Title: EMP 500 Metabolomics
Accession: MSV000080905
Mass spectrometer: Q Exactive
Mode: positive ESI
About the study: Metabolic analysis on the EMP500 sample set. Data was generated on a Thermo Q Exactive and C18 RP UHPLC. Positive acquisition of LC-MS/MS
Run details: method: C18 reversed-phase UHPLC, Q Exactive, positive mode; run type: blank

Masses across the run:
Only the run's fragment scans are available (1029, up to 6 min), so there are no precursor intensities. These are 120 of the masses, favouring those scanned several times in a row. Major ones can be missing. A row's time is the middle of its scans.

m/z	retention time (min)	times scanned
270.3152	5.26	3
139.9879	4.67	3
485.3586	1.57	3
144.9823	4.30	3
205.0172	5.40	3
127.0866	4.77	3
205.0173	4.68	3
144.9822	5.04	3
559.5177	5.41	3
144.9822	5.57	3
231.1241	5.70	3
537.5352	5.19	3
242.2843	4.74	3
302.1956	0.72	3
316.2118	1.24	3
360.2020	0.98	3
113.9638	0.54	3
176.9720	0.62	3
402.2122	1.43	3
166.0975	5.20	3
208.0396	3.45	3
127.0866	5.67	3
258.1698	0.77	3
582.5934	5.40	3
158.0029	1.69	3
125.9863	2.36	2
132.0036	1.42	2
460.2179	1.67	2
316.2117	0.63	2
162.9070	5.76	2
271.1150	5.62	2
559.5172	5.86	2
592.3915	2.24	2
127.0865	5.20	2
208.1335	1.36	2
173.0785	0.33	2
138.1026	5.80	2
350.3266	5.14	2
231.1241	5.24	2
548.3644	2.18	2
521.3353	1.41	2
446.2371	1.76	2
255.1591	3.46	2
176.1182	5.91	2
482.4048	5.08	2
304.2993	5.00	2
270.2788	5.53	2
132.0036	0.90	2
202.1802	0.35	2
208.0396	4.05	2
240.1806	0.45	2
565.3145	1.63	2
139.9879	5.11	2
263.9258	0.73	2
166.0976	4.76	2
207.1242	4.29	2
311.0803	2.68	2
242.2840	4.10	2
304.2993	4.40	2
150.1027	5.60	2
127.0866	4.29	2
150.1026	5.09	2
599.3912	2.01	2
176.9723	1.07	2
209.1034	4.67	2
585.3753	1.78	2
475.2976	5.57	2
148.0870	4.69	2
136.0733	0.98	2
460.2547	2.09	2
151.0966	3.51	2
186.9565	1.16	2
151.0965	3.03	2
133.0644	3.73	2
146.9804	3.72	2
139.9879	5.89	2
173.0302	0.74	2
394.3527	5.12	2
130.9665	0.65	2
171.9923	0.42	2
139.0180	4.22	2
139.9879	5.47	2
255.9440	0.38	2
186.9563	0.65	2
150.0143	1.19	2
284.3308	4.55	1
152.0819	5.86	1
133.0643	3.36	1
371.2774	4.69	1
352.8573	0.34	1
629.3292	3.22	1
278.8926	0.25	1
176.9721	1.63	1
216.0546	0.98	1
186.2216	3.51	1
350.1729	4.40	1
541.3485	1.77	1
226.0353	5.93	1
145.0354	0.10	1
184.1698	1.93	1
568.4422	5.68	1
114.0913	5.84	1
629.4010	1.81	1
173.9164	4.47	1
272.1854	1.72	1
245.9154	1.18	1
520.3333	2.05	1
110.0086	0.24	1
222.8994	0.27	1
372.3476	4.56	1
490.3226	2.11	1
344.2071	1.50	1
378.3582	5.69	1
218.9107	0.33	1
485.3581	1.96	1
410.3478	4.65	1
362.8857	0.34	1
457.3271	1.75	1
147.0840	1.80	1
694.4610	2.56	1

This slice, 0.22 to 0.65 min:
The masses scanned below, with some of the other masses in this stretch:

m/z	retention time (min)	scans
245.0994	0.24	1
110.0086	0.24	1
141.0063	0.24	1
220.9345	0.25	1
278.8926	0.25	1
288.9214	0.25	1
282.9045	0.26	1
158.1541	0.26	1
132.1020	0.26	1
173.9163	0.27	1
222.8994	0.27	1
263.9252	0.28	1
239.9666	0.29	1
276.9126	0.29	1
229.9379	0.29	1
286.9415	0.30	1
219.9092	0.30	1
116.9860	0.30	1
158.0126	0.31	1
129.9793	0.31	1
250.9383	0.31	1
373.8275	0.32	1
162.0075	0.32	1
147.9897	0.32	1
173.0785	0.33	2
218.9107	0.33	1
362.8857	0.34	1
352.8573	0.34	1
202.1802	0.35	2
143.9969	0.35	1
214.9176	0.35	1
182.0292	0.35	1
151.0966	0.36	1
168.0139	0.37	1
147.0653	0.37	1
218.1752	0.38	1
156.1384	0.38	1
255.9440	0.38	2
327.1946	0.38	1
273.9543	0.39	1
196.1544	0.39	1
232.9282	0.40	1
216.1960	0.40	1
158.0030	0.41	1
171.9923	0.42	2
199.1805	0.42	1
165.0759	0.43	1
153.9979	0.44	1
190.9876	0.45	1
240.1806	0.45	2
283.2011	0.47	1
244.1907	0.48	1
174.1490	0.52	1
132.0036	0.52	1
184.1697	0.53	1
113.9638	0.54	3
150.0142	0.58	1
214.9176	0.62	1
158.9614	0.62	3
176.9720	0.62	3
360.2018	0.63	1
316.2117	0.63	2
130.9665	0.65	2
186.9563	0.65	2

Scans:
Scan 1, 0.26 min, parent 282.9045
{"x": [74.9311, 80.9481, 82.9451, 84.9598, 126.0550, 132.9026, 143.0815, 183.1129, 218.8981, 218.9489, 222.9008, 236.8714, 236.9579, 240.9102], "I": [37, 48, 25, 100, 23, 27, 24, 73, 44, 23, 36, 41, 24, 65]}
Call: Ion formula probably C8H5KO3PS2+. Some main peaks are unassigned, so the spectrum may be mixed.

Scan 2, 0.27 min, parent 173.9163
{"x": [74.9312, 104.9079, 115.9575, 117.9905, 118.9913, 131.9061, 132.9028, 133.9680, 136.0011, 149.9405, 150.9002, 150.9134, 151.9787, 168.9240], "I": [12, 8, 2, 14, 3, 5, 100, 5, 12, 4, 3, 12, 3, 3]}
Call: Likely inorganic or metal-containing ion. Confidence 0.80.

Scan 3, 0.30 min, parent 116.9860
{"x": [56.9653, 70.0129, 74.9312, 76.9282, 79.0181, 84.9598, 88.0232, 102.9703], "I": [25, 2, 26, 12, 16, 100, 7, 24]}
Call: Likely inorganic or metal-containing ion. Confidence 0.80.

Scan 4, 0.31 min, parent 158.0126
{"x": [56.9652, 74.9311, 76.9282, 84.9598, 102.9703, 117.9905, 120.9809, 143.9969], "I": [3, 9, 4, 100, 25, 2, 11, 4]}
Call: Reads as calcium adduct ion (CaC4H8NO3+). Confidence 0.67.

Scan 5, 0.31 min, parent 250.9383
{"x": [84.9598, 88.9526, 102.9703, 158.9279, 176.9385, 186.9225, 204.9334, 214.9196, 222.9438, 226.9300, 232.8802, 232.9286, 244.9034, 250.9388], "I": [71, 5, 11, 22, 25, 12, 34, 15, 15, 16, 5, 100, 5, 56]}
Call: Likely inorganic or metal-containing ion. Confidence 0.80.

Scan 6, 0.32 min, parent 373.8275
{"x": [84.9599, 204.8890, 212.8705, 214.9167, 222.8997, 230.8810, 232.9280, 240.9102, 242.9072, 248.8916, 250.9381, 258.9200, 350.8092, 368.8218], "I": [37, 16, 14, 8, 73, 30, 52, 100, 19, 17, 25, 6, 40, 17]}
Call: Likely inorganic or metal-containing ion. Confidence 0.80.

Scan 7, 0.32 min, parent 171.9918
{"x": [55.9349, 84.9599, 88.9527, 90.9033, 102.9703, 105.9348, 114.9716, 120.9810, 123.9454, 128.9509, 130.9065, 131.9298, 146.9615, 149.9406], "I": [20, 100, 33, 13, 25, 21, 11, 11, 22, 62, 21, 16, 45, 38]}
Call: Likely inorganic or metal-containing ion. Confidence 0.80.

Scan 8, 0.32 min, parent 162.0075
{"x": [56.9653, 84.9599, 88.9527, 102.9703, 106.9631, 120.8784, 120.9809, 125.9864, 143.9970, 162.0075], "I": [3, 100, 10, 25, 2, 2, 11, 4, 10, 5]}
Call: Likely inorganic or metal-containing ion. Confidence 0.80.

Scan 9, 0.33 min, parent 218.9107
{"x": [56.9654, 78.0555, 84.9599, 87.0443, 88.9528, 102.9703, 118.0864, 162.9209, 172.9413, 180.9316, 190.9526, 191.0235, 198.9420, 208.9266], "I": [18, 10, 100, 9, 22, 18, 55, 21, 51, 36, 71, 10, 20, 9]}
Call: Likely inorganic or metal-containing ion. Confidence 0.80.

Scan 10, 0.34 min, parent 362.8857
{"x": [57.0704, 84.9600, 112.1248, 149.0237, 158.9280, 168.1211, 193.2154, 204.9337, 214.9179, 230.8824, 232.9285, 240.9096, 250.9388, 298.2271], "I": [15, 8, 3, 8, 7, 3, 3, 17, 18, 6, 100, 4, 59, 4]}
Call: Likely inorganic or metal-containing ion. Confidence 0.80.

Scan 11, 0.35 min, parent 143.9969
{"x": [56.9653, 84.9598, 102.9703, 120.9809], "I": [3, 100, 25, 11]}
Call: Likely inorganic or metal-containing ion. Confidence 0.80.

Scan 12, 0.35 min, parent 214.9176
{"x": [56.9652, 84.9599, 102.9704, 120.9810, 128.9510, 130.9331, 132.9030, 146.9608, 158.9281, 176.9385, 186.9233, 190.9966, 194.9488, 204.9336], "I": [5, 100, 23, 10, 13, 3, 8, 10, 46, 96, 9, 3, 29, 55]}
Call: Likely inorganic or metal-containing ion. Confidence 0.80.

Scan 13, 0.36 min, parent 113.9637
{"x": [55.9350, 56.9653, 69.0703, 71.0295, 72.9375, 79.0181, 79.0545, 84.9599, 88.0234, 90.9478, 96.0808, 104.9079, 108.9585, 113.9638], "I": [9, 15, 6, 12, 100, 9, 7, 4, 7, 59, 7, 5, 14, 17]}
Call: Reads as iron adduct ion (FeC2H4NO+). Confidence 0.97.

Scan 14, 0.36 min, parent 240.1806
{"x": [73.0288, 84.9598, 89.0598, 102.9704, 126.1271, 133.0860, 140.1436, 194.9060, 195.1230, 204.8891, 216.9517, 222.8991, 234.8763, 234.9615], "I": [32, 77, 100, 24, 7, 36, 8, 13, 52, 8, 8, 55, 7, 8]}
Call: Ion C10H26NO5+, likely [M+NH4]+ of C10H22O5; structure open. Some main peaks are unassigned, so the spectrum may be mixed.

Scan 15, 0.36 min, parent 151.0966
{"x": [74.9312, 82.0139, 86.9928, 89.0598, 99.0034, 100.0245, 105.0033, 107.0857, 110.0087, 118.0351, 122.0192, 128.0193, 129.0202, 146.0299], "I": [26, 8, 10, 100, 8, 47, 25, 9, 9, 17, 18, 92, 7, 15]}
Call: Likely Triethylene glycol, OCCOCCOCCO (C6H14O4, [M+H]+). Some main peaks are unassigned, so the spectrum may be mixed.

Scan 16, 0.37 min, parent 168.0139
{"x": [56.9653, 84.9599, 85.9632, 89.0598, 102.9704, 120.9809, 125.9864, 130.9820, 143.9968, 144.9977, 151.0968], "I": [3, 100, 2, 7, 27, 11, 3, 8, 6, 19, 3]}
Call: Likely inorganic or metal-containing ion. Confidence 0.80.

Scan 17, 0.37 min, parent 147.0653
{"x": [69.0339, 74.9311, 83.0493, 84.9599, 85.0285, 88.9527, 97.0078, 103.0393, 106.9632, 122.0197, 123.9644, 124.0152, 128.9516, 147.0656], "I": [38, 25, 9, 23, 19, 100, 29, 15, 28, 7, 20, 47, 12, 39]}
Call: The ion is C6H11O4+. Some main peaks are unassigned, so the spectrum may be mixed.

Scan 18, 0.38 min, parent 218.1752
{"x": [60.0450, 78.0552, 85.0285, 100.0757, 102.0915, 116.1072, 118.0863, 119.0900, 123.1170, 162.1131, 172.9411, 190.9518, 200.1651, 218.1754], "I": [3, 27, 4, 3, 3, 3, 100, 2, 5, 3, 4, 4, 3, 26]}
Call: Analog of 4-Hydroxy-1-(2-hydroxyethyl)-2,2,6,6-tetramethylpiperidine (CC1(C)CC(O)CC(C)(C)N1CCO); mass difference +15.9949, +O. So [M+H]+ of C11H23NO3. Treat the relationship as a lead only.
Peaks: 218.1754 precursor | 123.1170 C9H15+ | 118.0863 C5H12NO2+ loss of C6H12O | 102.0915 C5H12NO+ loss of C6H12O2 | 100.0757 C5H10NO+ loss of C6H14O2 | 78.0552 C2H8NO2+ loss of C9H16O | 60.0450 C2H6NO+ loss of C9H18O2

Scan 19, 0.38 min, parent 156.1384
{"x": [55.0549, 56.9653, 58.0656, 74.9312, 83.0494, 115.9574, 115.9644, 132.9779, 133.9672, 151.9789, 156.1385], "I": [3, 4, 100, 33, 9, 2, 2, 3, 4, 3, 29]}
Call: [M+H]+ of C9H17NO; best candidate, uncertain: Triacetonamine, CC1(C)CC(=O)CC(C)(C)N1. Confidence 0.67. Class: Piperidines.
Ranked candidates for C9H17NO [M+H]+: Triacetonamine, CC1(C)CC(=O)CC(C)(C)N1: 67% | 2,2,6,6-tetramethylpiperidin-3-one, CC1(C)CCC(=O)C(C)(C)N1: 3% | other: 30%
Peaks: 156.1385 precursor | 83.0494 C5H7O+ loss of C4H11N | 58.0656 C3H8N+ loss of C6H10O

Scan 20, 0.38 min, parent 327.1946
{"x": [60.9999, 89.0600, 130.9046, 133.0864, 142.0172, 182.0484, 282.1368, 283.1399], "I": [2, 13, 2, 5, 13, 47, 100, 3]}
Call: Ion formula probably C21H27O3+. This spectrum alone may not be enough to confirm it. Some main peaks are unassigned, so the spectrum may be mixed.

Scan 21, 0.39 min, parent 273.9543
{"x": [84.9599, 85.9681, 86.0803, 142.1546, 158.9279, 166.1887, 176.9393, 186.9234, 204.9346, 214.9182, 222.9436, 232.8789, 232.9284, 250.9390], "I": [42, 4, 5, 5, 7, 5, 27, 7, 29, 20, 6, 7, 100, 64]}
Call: Likely inorganic or metal-containing ion. Confidence 0.80.

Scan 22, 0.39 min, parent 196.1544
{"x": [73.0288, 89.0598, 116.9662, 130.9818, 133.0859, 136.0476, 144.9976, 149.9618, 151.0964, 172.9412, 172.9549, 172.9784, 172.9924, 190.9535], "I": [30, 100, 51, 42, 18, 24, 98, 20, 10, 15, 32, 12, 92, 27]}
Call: Likely 2-[2-(2-Ethoxyethoxy)ethoxy]ethanol, CCOCCOCCOCCO (C8H18O4, [M+NH4]+). Some main peaks are unassigned, so the spectrum may be mixed.

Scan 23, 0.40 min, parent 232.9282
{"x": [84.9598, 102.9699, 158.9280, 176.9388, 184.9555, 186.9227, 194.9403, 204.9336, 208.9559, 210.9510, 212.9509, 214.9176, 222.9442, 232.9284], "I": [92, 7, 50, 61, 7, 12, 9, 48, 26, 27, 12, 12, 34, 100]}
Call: Likely inorganic or metal-containing ion. Confidence 0.80.

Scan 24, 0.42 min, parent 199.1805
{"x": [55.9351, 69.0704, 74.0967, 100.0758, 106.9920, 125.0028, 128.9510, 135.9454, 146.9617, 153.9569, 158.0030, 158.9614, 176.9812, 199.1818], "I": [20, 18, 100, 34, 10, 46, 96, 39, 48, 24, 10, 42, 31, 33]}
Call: Ion C11H23N2O+, likely [M+H]+ of C11H22N2O; structure open. Some main peaks are unassigned, so the spectrum may be mixed.

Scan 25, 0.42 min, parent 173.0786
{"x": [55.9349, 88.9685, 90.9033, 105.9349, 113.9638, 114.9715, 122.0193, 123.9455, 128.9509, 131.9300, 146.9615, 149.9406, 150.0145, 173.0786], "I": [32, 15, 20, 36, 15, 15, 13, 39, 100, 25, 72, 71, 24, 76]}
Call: Appears at about the same time as scan 15, and together they fit one molecule, C6H14O4, as [M+H]+ there and [M+Na]+ here. So this ion is probably C6H14NaO4+.

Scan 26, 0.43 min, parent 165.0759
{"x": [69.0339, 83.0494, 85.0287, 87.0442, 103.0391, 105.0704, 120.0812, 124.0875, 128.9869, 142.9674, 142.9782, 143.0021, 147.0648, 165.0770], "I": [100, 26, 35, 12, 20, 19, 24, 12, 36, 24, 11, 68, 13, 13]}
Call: Mass differences fit H2O to 147.0648. Low-mass fragments fit 103.0391 C4H7O3+, 87.0442 C4H7O2+. No formula scored well. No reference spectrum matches.

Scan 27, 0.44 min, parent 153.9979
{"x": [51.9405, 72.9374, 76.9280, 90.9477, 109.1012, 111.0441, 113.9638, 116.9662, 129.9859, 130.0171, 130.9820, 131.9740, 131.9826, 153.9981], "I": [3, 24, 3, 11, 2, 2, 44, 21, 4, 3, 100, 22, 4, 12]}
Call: Likely inorganic or metal-containing ion. Confidence 0.80.

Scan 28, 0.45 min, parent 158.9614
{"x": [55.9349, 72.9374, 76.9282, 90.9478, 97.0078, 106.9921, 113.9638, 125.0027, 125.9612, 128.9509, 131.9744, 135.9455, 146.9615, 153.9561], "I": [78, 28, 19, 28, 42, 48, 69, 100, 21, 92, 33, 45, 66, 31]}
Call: Likely salt cluster ion. Confidence 0.80.

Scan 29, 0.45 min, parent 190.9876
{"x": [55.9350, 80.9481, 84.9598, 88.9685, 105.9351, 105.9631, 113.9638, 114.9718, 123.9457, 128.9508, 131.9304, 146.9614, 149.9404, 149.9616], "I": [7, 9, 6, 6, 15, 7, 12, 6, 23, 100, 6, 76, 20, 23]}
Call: Likely inorganic or metal-containing ion. Confidence 0.80.

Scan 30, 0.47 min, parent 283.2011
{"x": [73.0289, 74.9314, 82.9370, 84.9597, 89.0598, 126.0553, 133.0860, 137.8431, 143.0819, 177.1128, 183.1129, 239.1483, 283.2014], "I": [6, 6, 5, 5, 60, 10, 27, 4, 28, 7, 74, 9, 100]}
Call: Ion C15H27N2O3+, likely [M+H]+ of C15H26N2O3; structure open. Confidence 0.92.
Ranked candidates for C15H26N2O3 [M+H]+: CC1(C)CC(O)CC(C)(C)N1CCN1C(=O)CCC1=O (in silico): 14% | other: 86%
Peaks: 283.2014 precursor | 183.1129 C9H15N2O2+ loss of C6H12O | 143.0819 C6H11N2O2+ loss of C9H16O | 126.0553 C6H8NO2+ loss of C9H19NO | 73.0289 C3H5O2+

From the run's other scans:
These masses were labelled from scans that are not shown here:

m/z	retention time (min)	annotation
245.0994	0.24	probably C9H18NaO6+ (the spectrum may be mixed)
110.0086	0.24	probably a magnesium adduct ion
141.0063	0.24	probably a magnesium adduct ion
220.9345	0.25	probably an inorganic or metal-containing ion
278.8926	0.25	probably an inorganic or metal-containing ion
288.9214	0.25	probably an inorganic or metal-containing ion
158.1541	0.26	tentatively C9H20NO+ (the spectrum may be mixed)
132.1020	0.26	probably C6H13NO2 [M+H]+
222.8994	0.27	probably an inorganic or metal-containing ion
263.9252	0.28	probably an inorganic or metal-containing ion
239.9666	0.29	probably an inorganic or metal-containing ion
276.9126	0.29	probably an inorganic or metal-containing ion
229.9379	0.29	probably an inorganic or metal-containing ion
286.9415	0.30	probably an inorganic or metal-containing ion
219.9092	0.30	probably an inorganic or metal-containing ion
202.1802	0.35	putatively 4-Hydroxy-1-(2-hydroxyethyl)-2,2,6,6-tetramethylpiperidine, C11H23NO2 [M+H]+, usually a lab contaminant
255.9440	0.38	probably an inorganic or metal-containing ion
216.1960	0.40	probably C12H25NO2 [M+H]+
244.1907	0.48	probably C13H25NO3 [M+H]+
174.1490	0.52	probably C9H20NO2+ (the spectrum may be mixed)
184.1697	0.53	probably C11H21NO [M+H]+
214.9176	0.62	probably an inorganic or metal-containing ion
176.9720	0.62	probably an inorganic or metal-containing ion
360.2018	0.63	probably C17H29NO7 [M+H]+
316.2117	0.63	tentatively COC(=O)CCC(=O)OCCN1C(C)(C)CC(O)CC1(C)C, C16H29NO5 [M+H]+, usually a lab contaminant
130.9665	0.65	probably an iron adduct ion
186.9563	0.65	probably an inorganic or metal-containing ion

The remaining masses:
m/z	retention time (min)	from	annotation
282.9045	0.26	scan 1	tentatively C8H5KO3PS2+ (the spectrum may be mixed)
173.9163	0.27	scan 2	probably an inorganic or metal-containing ion
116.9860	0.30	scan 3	probably an inorganic or metal-containing ion
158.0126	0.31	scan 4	probably a calcium adduct ion
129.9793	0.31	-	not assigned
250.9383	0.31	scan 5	probably an inorganic or metal-containing ion
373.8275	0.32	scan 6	probably an inorganic or metal-containing ion
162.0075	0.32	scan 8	probably an inorganic or metal-containing ion
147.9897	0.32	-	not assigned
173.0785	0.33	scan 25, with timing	probably [M+Na]+ of the molecule that gives 151.0966 (likely Triethylene glycol), usually a lab contaminant
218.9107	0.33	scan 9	probably an inorganic or metal-containing ion
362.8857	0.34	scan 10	probably an inorganic or metal-containing ion
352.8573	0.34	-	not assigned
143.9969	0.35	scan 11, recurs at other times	probably an inorganic or metal-containing ion (perhaps background, or a peak's tail)
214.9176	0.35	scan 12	probably an inorganic or metal-containing ion
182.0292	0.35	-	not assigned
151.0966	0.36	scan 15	likely Triethylene glycol, C6H14O4 [M+H]+ (the spectrum may be mixed), usually a lab contaminant
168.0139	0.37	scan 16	probably an inorganic or metal-containing ion
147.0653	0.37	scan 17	probably C6H11O4+ (the spectrum may be mixed)
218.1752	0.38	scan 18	probably C11H23NO3 [M+H]+
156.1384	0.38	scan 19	tentatively Triacetonamine, C9H17NO [M+H]+, usually a lab contaminant
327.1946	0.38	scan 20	tentatively C21H27O3+ (the spectrum may be mixed)
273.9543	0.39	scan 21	probably an inorganic or metal-containing ion
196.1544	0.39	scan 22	likely 2-[2-(2-Ethoxyethoxy)ethoxy]ethanol, C8H18O4 [M+NH4]+ (the spectrum may be mixed), usually a lab contaminant
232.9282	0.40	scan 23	probably an inorganic or metal-containing ion
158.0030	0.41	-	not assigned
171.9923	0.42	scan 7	probably an inorganic or metal-containing ion
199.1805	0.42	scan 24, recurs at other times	probably C11H22N2O [M+H]+ (the spectrum may be mixed) (perhaps background, or a peak's tail)
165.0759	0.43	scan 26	not assigned
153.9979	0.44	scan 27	probably an inorganic or metal-containing ion
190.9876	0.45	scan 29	probably an inorganic or metal-containing ion
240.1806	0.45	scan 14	probably C10H22O5 [M+NH4]+ (the spectrum may be mixed)
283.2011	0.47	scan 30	probably C15H26N2O3 [M+H]+
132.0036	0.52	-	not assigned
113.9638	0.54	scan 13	probably an iron adduct ion
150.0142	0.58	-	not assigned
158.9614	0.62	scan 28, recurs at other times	probably a salt cluster ion (perhaps background, or a peak's tail)

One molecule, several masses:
- At 0.36 min, 2 masses probably come from one molecule, likely Triethylene glycol (C6H14O4), usually a lab contaminant: 151.0966 [M+H]+ and 173.0785 [M+Na]+.